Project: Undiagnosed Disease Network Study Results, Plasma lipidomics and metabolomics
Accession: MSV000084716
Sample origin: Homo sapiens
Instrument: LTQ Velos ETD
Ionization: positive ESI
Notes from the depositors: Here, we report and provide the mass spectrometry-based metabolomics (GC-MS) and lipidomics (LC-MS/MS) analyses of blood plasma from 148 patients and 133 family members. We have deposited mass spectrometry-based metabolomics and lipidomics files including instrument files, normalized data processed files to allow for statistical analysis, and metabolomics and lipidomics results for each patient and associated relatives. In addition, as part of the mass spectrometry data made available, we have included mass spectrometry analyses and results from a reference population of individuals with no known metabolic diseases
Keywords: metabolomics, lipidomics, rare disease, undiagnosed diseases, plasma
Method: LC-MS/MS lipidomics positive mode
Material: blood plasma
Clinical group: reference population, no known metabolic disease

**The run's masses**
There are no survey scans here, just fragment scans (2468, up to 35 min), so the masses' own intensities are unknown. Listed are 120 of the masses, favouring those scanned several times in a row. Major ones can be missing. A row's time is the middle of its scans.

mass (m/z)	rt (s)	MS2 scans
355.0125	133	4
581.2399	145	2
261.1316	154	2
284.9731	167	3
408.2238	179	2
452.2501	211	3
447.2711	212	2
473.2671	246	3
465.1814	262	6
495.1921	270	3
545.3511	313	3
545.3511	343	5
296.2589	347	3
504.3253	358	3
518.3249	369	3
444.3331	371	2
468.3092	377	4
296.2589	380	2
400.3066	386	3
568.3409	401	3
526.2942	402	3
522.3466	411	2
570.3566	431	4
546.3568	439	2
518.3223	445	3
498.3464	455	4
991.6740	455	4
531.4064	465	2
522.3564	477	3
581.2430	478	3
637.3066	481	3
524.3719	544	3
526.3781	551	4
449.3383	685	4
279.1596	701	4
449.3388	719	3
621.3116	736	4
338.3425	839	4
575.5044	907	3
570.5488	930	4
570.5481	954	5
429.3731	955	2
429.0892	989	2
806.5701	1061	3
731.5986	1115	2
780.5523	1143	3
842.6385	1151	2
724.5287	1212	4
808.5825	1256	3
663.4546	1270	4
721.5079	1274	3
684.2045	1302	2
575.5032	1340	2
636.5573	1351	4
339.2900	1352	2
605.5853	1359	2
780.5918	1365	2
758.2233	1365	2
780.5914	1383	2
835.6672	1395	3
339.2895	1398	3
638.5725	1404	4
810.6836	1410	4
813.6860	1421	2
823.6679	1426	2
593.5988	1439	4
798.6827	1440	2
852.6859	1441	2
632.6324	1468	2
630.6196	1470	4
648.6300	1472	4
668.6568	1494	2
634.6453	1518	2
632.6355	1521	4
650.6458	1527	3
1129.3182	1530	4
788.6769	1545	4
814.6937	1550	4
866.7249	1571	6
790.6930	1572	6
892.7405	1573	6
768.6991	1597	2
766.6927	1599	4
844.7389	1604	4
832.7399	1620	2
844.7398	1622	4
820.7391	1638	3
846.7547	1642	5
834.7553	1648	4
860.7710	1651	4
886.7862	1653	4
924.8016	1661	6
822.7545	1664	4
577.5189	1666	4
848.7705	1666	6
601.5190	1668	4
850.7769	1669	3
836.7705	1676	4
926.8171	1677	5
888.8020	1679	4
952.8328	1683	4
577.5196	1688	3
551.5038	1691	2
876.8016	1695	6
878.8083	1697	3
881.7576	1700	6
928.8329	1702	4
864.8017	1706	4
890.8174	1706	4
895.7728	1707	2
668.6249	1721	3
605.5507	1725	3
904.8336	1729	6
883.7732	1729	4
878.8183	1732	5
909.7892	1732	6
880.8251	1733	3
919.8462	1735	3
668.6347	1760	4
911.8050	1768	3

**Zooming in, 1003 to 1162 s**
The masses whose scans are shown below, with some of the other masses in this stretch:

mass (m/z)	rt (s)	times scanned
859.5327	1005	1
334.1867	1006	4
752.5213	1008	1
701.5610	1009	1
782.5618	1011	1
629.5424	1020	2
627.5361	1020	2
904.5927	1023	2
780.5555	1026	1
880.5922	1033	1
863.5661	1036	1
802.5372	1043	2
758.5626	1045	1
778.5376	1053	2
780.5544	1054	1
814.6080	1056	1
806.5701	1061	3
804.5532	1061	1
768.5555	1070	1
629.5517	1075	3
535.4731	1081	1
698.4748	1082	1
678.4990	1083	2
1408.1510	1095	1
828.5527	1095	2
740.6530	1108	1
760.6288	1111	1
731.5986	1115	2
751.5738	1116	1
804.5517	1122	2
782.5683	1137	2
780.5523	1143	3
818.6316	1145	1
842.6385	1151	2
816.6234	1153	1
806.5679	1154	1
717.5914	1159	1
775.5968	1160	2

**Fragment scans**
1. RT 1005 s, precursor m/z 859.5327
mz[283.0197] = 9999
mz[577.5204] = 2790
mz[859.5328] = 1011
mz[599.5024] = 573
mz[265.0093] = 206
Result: Ion C43H81NaO13P+, likely [M+Na]+ of C43H81O13P; structure open. Class: Glycerophospholipids.

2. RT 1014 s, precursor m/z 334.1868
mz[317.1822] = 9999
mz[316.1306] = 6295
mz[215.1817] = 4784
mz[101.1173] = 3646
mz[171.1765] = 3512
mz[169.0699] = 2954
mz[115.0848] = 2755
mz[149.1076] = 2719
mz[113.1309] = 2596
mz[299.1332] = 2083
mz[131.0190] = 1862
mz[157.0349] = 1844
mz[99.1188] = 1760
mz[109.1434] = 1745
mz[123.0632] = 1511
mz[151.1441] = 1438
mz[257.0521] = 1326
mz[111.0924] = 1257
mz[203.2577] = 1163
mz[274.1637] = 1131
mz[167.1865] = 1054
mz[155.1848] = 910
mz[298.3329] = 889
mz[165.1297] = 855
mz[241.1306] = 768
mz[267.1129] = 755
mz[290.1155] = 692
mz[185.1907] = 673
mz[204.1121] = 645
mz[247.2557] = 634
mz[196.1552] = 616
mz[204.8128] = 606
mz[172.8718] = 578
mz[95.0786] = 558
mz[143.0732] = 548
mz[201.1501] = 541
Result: Fragments with one fitting formula: 149.1076 C9H13N2+, 111.0924 C6H11N2+.

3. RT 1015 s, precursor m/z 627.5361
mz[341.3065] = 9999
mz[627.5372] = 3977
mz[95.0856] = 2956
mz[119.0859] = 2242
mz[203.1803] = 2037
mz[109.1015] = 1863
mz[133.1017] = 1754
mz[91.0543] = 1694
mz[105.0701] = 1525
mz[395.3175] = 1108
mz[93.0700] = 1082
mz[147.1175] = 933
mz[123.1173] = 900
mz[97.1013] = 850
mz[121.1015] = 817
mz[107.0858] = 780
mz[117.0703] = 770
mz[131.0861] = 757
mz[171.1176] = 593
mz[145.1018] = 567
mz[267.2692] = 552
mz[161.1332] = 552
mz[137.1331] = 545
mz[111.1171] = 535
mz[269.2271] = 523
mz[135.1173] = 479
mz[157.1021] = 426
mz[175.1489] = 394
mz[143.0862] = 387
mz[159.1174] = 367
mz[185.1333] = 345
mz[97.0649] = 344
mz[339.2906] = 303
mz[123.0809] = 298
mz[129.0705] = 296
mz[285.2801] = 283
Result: Ion formula probably C41H71O4+.

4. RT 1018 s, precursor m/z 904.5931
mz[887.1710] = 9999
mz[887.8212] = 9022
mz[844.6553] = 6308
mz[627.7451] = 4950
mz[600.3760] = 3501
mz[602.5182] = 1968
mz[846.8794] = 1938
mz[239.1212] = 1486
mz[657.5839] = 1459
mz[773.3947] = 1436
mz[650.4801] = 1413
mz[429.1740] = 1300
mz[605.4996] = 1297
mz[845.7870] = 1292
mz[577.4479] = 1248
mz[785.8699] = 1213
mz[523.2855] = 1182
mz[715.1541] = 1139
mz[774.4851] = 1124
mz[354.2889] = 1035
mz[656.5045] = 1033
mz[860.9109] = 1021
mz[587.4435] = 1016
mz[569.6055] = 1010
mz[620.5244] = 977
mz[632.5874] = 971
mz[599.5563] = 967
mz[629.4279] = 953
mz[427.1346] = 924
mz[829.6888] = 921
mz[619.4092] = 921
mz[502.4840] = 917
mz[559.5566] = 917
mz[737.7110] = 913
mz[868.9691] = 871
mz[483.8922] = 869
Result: Ion formula probably C47H87NO13P+. Much of the strong signal is not assigned to this ion.

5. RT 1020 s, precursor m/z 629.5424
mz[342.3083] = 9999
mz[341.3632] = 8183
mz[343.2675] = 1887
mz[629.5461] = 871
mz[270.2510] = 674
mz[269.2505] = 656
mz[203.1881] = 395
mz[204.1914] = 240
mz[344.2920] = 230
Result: Ion formula probably C41H71O4+. What was isolated is the M+2 isotope of that ion.

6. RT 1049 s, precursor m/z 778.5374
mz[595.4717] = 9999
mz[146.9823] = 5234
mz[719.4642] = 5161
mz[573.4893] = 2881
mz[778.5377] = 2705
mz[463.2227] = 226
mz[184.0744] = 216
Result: Neutral losses: C3H9N to 719.4642. Assigned product ions: 719.4642 C39H69NaO8P+, 146.9823 C2H5NaO4P+. Ion formula probably C42H78NNaO8P+. Class: Glycerophospholipids.

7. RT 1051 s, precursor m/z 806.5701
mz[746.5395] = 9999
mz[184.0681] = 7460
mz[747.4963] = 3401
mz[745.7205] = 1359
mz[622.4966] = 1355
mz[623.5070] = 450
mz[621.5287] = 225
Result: Neutral losses: C3H9N to 747.4963. Composition C46H81NO8P+; not identified further. This scan alone may not settle the call. Much of the strong signal is not assigned to this ion.

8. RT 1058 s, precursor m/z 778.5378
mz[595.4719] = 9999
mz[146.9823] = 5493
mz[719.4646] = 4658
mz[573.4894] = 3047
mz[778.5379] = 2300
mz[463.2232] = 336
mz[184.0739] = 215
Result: Neutral losses: C3H9N to 719.4646. Ion formula probably C42H78NNaO8P+.

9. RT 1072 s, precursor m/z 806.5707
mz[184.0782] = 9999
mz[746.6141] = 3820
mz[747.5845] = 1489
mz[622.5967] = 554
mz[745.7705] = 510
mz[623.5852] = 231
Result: Ion formula probably C46H81NO8P+. This scan alone may not settle the call. Much of the strong signal is not assigned to this ion.

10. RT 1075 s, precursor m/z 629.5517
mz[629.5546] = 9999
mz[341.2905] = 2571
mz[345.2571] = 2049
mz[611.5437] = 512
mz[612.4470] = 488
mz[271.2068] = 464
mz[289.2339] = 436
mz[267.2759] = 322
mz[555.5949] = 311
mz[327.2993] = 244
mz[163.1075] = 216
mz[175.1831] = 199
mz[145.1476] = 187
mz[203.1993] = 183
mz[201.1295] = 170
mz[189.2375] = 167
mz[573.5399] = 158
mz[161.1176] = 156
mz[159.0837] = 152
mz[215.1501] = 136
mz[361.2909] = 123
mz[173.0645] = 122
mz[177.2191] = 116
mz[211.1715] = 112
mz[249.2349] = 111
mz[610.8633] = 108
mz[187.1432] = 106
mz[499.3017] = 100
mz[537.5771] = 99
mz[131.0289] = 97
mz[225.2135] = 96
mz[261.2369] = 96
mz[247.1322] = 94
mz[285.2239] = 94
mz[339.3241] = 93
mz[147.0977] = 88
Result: Ion formula probably C41H73O4+.

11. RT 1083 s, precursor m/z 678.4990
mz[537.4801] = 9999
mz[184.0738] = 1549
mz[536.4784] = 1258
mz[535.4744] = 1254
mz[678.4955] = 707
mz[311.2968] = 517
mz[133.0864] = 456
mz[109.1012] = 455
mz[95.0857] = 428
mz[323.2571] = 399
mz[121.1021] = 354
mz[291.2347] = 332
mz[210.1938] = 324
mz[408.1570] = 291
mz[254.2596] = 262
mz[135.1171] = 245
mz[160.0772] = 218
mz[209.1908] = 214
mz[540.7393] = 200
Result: Neutral losses: C2H8NO4P to 537.4801. Ion formula probably C36H71NO8P+. What was isolated is the M+2 isotope of that ion.

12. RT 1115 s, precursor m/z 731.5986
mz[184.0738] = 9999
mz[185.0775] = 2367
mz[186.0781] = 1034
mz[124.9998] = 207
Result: Tentatively the lipid SM 36:2;O2 (C41H81N2O6P, [M+H]+). What was isolated is the M+2 isotope of that ion.

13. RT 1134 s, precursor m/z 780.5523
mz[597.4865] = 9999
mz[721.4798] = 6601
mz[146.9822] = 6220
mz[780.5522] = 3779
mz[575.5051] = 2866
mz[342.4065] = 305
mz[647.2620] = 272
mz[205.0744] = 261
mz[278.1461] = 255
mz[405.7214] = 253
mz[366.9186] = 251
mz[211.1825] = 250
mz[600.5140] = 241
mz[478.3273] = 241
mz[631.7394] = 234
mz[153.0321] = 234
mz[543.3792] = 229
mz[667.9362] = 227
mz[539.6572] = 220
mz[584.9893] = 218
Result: Neutral losses: C3H9N to 721.4798. Fragment formulas: 721.4798 C39H71NaO8P+, 575.5051 C37H67O4+, 146.9822 C2H5NaO4P+. Ion C42H80NNaO8P+, likely [M+Na]+ of C42H80NO8P; structure open.

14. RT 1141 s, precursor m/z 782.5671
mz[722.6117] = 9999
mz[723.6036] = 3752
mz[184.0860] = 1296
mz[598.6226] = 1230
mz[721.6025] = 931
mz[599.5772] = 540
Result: Ion formula probably C44H81NO8P+. This scan alone may not settle the call. Much of the strong signal is not assigned to this ion.

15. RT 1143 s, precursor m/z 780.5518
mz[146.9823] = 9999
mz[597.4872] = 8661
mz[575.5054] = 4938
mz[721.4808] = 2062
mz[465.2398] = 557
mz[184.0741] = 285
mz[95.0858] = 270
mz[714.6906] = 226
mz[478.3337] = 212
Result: Neutral losses: C3H9N to 721.4808. Assigned product ions: 721.4808 C39H71NaO8P+, 575.5054 C37H67O4+, 465.2398 C23H39NaO6P+, 146.9823 C2H5NaO4P+. Ion C42H80NNaO8P+, likely [M+Na]+ of C42H80NO8P; structure open.

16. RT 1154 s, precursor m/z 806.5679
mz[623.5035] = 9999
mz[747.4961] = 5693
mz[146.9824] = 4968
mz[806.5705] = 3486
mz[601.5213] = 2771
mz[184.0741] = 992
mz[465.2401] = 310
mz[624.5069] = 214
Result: Neutral losses: C3H9N to 747.4961. Likely the lipid PC 36:3 (C44H82NO8P, [M+Na]+).

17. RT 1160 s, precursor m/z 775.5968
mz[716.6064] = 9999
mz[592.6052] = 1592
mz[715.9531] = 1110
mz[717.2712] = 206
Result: Ion formula probably C42H84N2O8P+.

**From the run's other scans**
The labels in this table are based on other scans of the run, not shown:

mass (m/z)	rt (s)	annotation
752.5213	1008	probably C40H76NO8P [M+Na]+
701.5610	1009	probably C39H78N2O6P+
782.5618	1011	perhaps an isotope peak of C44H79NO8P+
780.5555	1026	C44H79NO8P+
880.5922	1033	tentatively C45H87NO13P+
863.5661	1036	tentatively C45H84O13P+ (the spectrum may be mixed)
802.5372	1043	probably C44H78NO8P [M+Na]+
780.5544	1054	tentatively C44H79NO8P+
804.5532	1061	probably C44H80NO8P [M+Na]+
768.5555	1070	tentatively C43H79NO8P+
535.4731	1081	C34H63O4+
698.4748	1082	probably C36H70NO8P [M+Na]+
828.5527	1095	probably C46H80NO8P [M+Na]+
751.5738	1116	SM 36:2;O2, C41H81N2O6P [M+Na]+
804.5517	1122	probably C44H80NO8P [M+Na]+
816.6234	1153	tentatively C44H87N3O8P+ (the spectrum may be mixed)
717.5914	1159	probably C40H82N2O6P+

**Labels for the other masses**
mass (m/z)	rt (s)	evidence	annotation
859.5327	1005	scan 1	probably C43H81O13P [M+Na]+
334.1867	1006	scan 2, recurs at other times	unknown (perhaps background, or a peak's tail)
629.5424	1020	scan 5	perhaps an isotope peak of C41H71O4+
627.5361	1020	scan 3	tentatively C41H71O4+
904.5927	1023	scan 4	tentatively C47H87NO13P+ (the spectrum may be mixed)
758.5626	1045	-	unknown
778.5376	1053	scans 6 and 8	tentatively C42H78NNaO8P+
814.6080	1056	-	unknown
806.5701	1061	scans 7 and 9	probably C46H81NO8P+ (the spectrum may be mixed)
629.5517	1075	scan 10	tentatively C41H73O4+
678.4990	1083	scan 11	perhaps an isotope peak of C36H71NO8P+
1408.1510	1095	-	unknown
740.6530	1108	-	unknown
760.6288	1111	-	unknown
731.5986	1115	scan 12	perhaps an isotope peak of C41H82N2O6P+
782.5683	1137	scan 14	tentatively C44H81NO8P+ (the spectrum may be mixed)
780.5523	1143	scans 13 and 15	probably C42H80NO8P [M+Na]+
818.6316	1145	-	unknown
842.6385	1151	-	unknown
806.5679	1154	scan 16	likely PC 36:3, C44H82NO8P [M+Na]+
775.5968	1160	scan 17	tentatively C42H84N2O8P+